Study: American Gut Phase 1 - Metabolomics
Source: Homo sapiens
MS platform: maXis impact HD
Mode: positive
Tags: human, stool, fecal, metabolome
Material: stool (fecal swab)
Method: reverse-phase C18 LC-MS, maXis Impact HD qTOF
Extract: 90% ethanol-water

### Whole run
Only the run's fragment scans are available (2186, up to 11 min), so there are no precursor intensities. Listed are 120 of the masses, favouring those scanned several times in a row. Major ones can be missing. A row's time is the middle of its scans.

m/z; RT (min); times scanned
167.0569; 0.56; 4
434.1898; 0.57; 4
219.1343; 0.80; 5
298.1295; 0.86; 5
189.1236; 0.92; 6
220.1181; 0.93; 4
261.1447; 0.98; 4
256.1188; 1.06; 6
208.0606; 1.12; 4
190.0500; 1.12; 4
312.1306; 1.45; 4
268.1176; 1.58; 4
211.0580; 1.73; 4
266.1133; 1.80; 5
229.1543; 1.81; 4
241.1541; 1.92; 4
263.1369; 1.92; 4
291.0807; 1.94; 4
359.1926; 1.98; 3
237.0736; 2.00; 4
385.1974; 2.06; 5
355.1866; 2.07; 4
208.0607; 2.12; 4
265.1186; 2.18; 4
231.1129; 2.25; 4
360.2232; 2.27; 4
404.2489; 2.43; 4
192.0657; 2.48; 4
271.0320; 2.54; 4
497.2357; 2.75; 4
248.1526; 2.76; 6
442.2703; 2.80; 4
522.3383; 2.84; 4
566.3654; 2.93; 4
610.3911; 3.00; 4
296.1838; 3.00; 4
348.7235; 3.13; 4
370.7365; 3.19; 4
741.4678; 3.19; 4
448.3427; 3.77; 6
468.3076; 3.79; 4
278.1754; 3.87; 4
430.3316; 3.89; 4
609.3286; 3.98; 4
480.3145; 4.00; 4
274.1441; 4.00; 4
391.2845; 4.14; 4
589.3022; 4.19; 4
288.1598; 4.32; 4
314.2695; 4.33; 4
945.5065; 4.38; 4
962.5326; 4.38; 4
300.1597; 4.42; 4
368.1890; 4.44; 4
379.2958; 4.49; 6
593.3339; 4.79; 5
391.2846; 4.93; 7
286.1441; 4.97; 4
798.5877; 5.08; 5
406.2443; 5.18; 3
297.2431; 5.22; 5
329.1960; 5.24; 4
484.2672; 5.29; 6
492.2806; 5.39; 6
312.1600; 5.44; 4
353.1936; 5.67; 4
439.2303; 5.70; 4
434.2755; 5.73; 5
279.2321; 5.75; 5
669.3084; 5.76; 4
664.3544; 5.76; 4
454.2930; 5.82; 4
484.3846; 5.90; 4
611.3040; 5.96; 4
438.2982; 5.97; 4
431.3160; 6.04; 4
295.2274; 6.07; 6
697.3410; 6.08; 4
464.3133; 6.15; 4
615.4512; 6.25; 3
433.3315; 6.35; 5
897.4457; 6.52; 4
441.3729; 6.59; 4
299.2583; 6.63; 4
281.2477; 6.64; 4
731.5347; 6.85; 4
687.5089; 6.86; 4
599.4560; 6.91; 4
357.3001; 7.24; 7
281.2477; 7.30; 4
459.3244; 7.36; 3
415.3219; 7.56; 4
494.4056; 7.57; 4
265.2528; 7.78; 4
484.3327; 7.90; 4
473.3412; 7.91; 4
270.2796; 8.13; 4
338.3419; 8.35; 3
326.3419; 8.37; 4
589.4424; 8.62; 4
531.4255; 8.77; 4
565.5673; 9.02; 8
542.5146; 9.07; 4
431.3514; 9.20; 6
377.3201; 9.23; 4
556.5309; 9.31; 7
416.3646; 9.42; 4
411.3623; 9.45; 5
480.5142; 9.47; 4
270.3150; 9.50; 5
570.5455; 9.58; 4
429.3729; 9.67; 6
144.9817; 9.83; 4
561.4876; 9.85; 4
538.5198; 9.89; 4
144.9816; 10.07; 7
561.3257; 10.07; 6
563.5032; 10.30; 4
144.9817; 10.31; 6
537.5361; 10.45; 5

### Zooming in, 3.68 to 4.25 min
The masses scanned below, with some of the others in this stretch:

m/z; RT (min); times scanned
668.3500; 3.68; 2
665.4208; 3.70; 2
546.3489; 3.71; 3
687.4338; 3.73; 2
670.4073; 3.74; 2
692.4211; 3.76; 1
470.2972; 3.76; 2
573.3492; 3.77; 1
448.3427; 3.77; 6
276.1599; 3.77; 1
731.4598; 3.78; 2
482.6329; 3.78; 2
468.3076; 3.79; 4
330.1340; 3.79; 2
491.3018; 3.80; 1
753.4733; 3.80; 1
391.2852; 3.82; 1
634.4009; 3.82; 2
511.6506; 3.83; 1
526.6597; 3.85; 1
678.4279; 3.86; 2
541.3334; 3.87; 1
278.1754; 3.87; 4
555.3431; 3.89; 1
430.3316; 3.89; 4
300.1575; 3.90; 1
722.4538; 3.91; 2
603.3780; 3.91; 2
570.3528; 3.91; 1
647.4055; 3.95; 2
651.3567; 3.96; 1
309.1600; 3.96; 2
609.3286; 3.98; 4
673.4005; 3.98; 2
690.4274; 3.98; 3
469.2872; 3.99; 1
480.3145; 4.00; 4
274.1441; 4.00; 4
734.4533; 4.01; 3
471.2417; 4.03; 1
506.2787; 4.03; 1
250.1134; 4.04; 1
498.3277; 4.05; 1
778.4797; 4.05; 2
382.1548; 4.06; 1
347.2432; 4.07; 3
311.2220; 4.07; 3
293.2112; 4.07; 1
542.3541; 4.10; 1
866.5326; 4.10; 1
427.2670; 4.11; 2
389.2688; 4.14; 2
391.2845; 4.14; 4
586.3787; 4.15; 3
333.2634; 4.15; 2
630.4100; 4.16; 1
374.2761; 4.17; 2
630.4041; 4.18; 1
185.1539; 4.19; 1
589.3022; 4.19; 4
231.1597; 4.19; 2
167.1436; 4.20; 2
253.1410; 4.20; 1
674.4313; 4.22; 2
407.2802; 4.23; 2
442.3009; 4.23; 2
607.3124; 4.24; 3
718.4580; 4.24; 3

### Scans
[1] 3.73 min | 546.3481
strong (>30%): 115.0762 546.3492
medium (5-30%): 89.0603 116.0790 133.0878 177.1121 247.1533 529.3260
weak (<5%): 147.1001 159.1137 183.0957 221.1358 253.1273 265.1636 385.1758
Ion formula probably C24H52NO12+. A better scan would help confirm this.
Fragment ions: m/z 546.3492 C24H52NO12+ (precursor); m/z 253.1273 C10H21O7+; m/z 247.1533 C12H23O5+; m/z 177.1121 C8H17O4+; m/z 133.0878 C9H11N+•; m/z 115.0762 C6H11O2+; m/z 89.0603 C4H9O2+

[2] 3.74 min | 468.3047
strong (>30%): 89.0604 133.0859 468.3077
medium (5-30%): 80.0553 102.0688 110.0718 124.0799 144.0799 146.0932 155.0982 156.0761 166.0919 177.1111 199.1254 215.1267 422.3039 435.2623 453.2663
Ion formula probably C26H43O7+. What was isolated is the M+1 isotope of that ion.

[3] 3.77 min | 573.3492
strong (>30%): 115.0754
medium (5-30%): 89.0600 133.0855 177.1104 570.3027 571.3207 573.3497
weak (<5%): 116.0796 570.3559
Ion formula probably C26H53O13+.
Ranked candidates for C26H54O14 [M+H-H2O]+: HO-PEG13-OH, OCCOCCOCCOCCOCCOCCOCCOCCOCCOCCOCCOCCOCCO: 23%; not listed: 77%
Fragment ions: m/z 573.3497 C26H53O13+ (precursor); m/z 133.0855 C6H13O3+; m/z 115.0754 C6H11O2+; m/z 89.0600 C4H9O2+

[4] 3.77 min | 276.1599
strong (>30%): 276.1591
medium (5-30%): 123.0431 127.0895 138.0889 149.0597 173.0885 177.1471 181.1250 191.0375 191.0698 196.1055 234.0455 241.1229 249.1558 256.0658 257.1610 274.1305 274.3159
Composition C16H22NO3+; not identified further. A better scan would help confirm this.

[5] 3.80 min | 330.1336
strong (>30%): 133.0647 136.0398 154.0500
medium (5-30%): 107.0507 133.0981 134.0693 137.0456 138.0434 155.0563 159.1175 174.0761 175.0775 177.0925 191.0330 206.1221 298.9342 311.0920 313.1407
Likely formula C18H19NO5 ([M+H]+, ion C18H20NO5+).
Fragment ions: m/z 191.0330 C10H7O4+; m/z 174.0761 C7H12NO4+; m/z 159.1175 C12H15+; m/z 154.0500 C7H8NO3+; m/z 136.0398 C7H6NO2+; m/z 133.0647 C9H9O+

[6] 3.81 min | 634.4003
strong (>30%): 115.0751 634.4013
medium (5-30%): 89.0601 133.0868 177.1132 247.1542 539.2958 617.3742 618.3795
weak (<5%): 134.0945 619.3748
Likely formula C28H56O14 ([M+NH4]+, ion C28H60NO14+).
Ranked candidates for C28H56O14 [M+NH4]+: CCCC(=O)OCCOCCOCCOCCOCCOCCOCCOCCOCCOCCOCCOCCO: 48%; CC(C)C(=O)OCCOCCOCCOCCOCCOCCOCCOCCOCCOCCOCCOCCO (in silico): 4%; not listed: 48%
Fragment ions: m/z 634.4013 C28H60NO14+ (precursor); m/z 617.3742 C28H57O14+; m/z 247.1542 C12H23O5+; m/z 177.1132 C8H17O4+; m/z 133.0868 C6H13O3+; m/z 115.0751 C6H11O2+; m/z 89.0601 C4H9O2+

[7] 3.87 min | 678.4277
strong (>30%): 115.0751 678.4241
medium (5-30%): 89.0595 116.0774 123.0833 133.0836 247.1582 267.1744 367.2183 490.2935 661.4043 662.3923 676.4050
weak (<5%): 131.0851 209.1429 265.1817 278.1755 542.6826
Ion formula probably C30H64NO15+.
Fragment ions: m/z 678.4241 C30H64NO15+ (precursor); m/z 278.1755 C16H24NO3+; m/z 267.1744 C19H23O+; m/z 131.0851 C10H11+; m/z 115.0751 C6H11O2+; m/z 89.0595 C4H9O2+

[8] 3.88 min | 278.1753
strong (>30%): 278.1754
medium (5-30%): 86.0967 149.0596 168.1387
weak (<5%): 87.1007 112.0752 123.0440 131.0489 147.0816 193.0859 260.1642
Composition C16H24NO3+; not identified further.
Fragment ions: m/z 278.1754 C16H24NO3+ (precursor); m/z 260.1642 C16H22NO2+; m/z 193.0859 C11H13O3+; m/z 168.1387 C10H18NO+; m/z 149.0596 C9H9O2+; m/z 131.0489 C9H7O+; m/z 123.0440 C7H7O2+; m/z 112.0752 C6H10NO+; m/z 86.0967 C5H12N+

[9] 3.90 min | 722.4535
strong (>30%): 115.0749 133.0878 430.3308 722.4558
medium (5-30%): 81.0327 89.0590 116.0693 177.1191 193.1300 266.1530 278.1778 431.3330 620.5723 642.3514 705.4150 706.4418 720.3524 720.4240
Not annotated.

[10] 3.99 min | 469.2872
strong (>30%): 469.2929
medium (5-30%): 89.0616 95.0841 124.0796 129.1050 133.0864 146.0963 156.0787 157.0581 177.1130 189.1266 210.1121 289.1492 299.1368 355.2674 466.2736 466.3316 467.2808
By mass alone: 146.0963 C10H12N+, 133.0864 C6H13O3+.

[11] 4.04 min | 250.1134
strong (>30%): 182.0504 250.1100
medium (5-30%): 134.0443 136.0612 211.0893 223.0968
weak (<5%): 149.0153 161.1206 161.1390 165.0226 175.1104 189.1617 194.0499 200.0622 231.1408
Likely formula C11H15N5S ([M+H]+, ion C11H16N5S+). Likely class: Imidazopyrimidines.
Ranked candidates for C11H15N5S [M+H]+: N-(3-methylbut-2-enyl)-2-methylsulfanyl-7H-purin-6-amine, CSc1nc(NCC=C(C)C)c2[nH]cnc2n1: 33%; not listed: 67%
Fragment ions: m/z 250.1100 C11H16N5S+ (precursor); m/z 194.0499 C7H8N5S+; m/z 182.0504 C6H8N5S+; m/z 165.0226 C6H5N4S+; m/z 136.0612 C5H6N5+

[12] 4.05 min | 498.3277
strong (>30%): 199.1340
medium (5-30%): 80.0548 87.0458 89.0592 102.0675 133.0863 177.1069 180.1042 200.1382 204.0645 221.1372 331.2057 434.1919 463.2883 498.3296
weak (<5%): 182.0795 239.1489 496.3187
Ion formula probably C23H48NO10+. A better scan would help confirm this.

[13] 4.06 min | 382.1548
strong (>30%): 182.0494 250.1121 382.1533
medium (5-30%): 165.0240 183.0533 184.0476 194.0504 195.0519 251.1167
[M+H]+ of C16H23N5O4S, probably CSc1nc(NCC=C(C)C)c2ncn(C3OC(CO)C(O)C3O)c2n1. Likely class: Purine nucleosides.
Ranked candidates for C16H23N5O4S [M+H]+: CSc1nc(NCC=C(C)C)c2ncn(C3OC(CO)C(O)C3O)c2n1: 75%; not listed: 25%
Fragment ions: m/z 382.1533 C16H24N5O4S+ (precursor); m/z 250.1121 C11H16N5S+ (piece *n1cnc2c(NCC=C(C)C)nc(SC)nc21); m/z 194.0504 C7H8N5S+; m/z 182.0494 C6H8N5S+

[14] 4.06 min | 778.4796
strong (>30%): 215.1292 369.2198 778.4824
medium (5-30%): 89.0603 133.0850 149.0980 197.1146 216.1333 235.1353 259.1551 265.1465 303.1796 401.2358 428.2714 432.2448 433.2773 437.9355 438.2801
Composition C35H72NO17+; not identified further. A better scan would help confirm this.

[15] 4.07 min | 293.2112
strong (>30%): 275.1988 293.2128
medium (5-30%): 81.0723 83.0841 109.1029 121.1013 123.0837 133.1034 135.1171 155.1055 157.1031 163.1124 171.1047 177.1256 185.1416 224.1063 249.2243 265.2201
Composition C18H29O3+; not identified further.

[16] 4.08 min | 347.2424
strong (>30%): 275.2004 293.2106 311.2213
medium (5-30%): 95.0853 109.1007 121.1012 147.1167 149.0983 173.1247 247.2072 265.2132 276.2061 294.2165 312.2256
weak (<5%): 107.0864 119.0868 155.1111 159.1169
Likely formula C18H34O6 ([M+H]+, ion C18H35O6+). Likely class: Fatty Acyls.
Fragment ions: m/z 311.2213 C18H31O4+; m/z 293.2106 C18H29O3+; m/z 275.2004 C18H27O2+; m/z 159.1169 C12H15+; m/z 147.1167 C11H15+; m/z 121.1012 C9H13+; m/z 109.1007 C8H13+; m/z 107.0864 C8H11+; m/z 95.0853 C7H11+

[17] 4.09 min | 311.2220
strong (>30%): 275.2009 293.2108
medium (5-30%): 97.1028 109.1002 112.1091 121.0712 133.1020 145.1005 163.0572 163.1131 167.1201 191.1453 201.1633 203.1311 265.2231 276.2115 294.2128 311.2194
Elutes with scan 16, and together they fit one molecule, C18H34O6, as [M+H]+ there and [M+H-2H2O]+ here. The ion is then C18H31O4+.
Fragment ions: m/z 311.2194 C18H31O4+ (precursor); m/z 293.2108 C18H29O3+; m/z 275.2009 C18H27O2+; m/z 201.1633 C15H21+; m/z 145.1005 C11H13+; m/z 133.1020 C10H13+; m/z 109.1002 C8H13+

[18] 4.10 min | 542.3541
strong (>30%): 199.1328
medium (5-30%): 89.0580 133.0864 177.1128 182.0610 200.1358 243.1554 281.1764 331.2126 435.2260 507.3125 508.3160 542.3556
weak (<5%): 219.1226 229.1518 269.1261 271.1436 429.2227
Ion formula probably C25H52NO11+.
Fragment ions: m/z 542.3556 C25H52NO11+ (precursor); m/z 219.1226 C10H19O5+; m/z 199.1328 C11H19O3+; m/z 182.0610 C12H8NO+; m/z 177.1128 C8H17O4+; m/z 133.0864 C6H13O3+

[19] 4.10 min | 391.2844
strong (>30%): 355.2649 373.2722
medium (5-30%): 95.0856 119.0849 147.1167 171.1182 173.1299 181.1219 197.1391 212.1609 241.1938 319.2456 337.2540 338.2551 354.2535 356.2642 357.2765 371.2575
Composition C24H39O4+; not identified further.

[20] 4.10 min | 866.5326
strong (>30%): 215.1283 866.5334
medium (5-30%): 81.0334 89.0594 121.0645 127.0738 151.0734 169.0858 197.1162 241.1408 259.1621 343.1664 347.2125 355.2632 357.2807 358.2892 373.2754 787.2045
Likely formula C39H76O19 ([M+NH4]+, ion C39H80NO19+). A better scan would help confirm this.
Ranked candidates for C39H76O19 [M+NH4]+: O=C(O)CCCCCCCC(=O)OCCOCCOCCOCCOCCOCCOCCOCCOCCOCCOCCOCCOCCOCCOCCO (in silico): 17%; not listed: 83%
Fragment ions: m/z 866.5334 C39H80NO19+ (precursor); m/z 373.2754 C27H35N+•; m/z 355.2632 C24H35O2+; m/z 215.1283 C11H19O4+; m/z 169.0858 C9H13O3+; m/z 121.0645 C8H9O+; m/z 89.0594 C4H9O2+; m/z 81.0334 C5H5O+

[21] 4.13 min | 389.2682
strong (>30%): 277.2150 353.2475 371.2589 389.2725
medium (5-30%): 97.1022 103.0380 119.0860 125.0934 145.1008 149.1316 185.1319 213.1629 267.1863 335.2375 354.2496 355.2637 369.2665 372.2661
Mass differences fit H2O to 371.2589, 2 H2O to 353.2475, 3 H2O to 335.2375. By mass alone: 145.1008 C11H13+, 119.0860 C9H11+.

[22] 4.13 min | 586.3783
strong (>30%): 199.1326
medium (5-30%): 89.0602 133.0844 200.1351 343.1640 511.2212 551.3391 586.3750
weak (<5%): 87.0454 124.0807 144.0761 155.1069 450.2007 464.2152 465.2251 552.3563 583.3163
Likely formula C27H52O12 ([M+NH4]+, ion C27H56NO12+). A better scan would help confirm this.
Fragment ions: m/z 586.3750 C27H56NO12+ (precursor); m/z 199.1326 C11H19O3+; m/z 155.1069 C9H15O2+; m/z 89.0602 C4H9O2+

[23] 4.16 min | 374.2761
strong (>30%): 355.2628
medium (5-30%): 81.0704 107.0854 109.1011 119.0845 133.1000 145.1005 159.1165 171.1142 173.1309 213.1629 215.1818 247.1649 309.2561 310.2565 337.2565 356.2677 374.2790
By mass alone: 159.1165 C12H15+, 109.1011 C8H13+, 107.0854 C8H11+, 81.0704 C6H9+.

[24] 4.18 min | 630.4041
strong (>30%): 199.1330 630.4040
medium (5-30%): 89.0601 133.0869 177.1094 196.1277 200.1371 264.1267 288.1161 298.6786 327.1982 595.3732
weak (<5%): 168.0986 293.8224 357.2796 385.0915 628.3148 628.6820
Likely formula C29H56O13 ([M+NH4]+, ion C29H60NO13+). A better scan would help confirm this.
Fragment ions: m/z 630.4040 C29H60NO13+ (precursor); m/z 199.1330 C11H19O3+; m/z 133.0869 C6H13O3+; m/z 89.0601 C4H9O2+

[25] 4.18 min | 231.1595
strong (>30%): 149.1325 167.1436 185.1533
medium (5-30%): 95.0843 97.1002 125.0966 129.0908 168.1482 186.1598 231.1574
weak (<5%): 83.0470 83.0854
Likely formula C12H22O4 ([M+H]+, ion C12H23O4+).
Fragment ions: m/z 231.1574 C12H23O4+ (precursor); m/z 185.1533 C11H21O2+; m/z 167.1436 C11H19O+; m/z 149.1325 C11H17+; m/z 129.0908 C7H13O2+; m/z 125.0966 C8H13O+; m/z 83.0854 C6H11+

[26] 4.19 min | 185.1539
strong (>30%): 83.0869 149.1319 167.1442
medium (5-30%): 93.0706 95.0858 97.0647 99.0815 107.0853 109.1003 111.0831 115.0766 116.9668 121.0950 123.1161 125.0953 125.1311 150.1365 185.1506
Composition C11H21O2+; not identified further. A better scan would help confirm this.

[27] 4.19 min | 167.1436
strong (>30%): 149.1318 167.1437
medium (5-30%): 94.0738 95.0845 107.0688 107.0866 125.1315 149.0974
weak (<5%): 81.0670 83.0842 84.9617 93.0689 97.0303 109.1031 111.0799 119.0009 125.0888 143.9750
Likely formula C11H18O ([M+H]+, ion C11H19O+). A better scan would help confirm this.
Fragment ions: m/z 167.1437 C11H19O+ (precursor); m/z 149.1318 C11H17+; m/z 125.1315 C9H17+; m/z 111.0799 C7H11O+; m/z 107.0866 C8H11+; m/z 93.0689 C7H9+

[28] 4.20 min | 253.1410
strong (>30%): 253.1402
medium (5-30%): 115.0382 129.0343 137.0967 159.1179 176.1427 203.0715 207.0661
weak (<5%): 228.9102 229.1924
Comes out with scan 25, and the two masses fit one molecule, C12H22O4, as [M+H]+ there and [M+Na]+ here. That would make the ion C12H22NaO4+.

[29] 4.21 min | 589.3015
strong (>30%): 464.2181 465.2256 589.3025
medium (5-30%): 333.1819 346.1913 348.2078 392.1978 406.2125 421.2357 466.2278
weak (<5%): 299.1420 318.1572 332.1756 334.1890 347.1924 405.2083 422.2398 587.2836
Likely formula C33H40N4O6 ([M+H]+, ion C33H41N4O6+). Likely class: Tetrapyrroles and derivatives.
Ranked candidates for C33H40N4O6 [M+H]+: CC=C1C(=CC2=NC(=Cc3[nH]c(CC4NC(=O)C(CC)=C4C)c(C)c3CCC(=O)O)C(CCC(=O)O)=C2C)NC(=O)C1C (in silico): 13%; not listed: 87%
Fragment ions: m/z 589.3025 C33H41N4O6+ (precursor); m/z 465.2256 C26H31N3O5+•; m/z 464.2181 C26H30N3O5+; m/z 421.2357 C25H31N3O3+•; m/z 406.2125 C24H28N3O3+; m/z 392.1978 C23H26N3O3+; m/z 348.2078 C22H26N3O+; m/z 346.1913 C22H24N3O+; m/z 334.1890 C18H26N2O4+•; m/z 333.1819 C18H25N2O4+; m/z 332.1756 C21H22N3O+; m/z 299.1420 C20H17N3+•

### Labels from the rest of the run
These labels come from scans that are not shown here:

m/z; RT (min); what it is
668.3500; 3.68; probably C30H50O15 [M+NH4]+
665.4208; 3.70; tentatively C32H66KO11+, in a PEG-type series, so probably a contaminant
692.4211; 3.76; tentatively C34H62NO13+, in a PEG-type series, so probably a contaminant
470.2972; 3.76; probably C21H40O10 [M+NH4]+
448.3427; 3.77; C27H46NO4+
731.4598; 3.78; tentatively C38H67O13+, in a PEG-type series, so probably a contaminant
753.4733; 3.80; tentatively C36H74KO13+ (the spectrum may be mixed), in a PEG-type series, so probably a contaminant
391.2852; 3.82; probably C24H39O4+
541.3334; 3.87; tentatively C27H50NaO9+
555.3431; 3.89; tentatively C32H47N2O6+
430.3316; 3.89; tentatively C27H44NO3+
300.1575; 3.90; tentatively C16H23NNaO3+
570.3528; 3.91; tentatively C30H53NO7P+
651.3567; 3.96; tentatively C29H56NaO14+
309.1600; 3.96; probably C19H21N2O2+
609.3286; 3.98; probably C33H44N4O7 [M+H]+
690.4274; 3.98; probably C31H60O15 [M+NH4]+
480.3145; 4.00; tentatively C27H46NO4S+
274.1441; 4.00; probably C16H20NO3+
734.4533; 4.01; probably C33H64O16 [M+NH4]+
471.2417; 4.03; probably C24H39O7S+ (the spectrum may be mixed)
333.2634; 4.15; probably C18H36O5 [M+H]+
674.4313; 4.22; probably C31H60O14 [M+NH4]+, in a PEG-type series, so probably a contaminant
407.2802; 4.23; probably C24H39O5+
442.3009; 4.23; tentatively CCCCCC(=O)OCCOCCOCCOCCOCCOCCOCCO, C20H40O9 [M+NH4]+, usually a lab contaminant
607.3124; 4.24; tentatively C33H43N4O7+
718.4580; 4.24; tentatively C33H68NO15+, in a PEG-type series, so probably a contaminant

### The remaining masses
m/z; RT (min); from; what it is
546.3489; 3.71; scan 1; tentatively C24H52NO12+
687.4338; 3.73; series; likely a PEG-type polymer or detergent, one of a series with steps of C2H4O
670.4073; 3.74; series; likely a PEG-type polymer or detergent, one of a series with steps of C2H4O
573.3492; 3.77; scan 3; tentatively C26H53O13+
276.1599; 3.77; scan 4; probably C16H22NO3+
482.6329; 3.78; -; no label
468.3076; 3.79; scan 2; perhaps an isotope peak of C26H43O7+
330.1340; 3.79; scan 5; probably C18H19NO5 [M+H]+
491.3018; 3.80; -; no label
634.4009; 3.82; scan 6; probably C28H56O14 [M+NH4]+
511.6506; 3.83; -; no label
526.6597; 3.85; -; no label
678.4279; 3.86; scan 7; tentatively C30H64NO15+
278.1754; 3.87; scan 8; C16H24NO3+
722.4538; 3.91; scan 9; no label
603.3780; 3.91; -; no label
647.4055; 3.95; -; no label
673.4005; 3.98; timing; probably [M+H]+ of the molecule that gives 690.4274 (C31H60O15)
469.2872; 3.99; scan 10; no label
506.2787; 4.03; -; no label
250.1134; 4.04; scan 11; probably C11H15N5S [M+H]+
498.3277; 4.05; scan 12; tentatively C23H48NO10+, in a PEG-type series, so probably a contaminant
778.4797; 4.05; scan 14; probably C35H72NO17+
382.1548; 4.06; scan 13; likely CSc1nc(NCC=C(C)C)c2ncn(C3OC(CO)C(O)C3O)c2n1, C16H23N5O4S [M+H]+
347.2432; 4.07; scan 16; probably C18H34O6 [M+H]+
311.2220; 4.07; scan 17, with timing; probably [M+H-2H2O]+ of the molecule that gives 347.2432 (C18H34O6)
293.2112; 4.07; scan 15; probably C18H29O3+
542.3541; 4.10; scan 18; tentatively C25H52NO11+, in a PEG-type series, so probably a contaminant
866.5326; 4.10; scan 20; probably C39H76O19 [M+NH4]+
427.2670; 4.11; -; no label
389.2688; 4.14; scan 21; no label
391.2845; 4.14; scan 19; probably C24H39O4+
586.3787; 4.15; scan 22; probably C27H52O12 [M+NH4]+, in a PEG-type series, so probably a contaminant
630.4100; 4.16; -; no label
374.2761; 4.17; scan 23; no label
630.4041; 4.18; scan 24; probably C29H56O13 [M+NH4]+, in a PEG-type series, so probably a contaminant
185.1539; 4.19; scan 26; probably C11H21O2+
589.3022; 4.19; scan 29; probably C33H40N4O6 [M+H]+
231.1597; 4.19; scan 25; probably C12H22O4 [M+H]+
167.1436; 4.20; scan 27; probably C11H18O [M+H]+
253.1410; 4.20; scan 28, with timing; probably [M+Na]+ of the molecule that gives 231.1597 (C12H22O4)

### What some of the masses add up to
- At 3.98 min, 2 masses probably come from one molecule, C31H60O15: 690.4274 [M+NH4]+ and 673.4005 [M+H]+.
- At 4.07 min, 2 masses probably come from one molecule, C18H34O6: 347.2432 [M+H]+ and 311.2220 [M+H-2H2O]+.
- At 4.19 min, 2 masses probably come from one molecule, C12H22O4: 231.1597 [M+H]+ and 253.1410 [M+Na]+.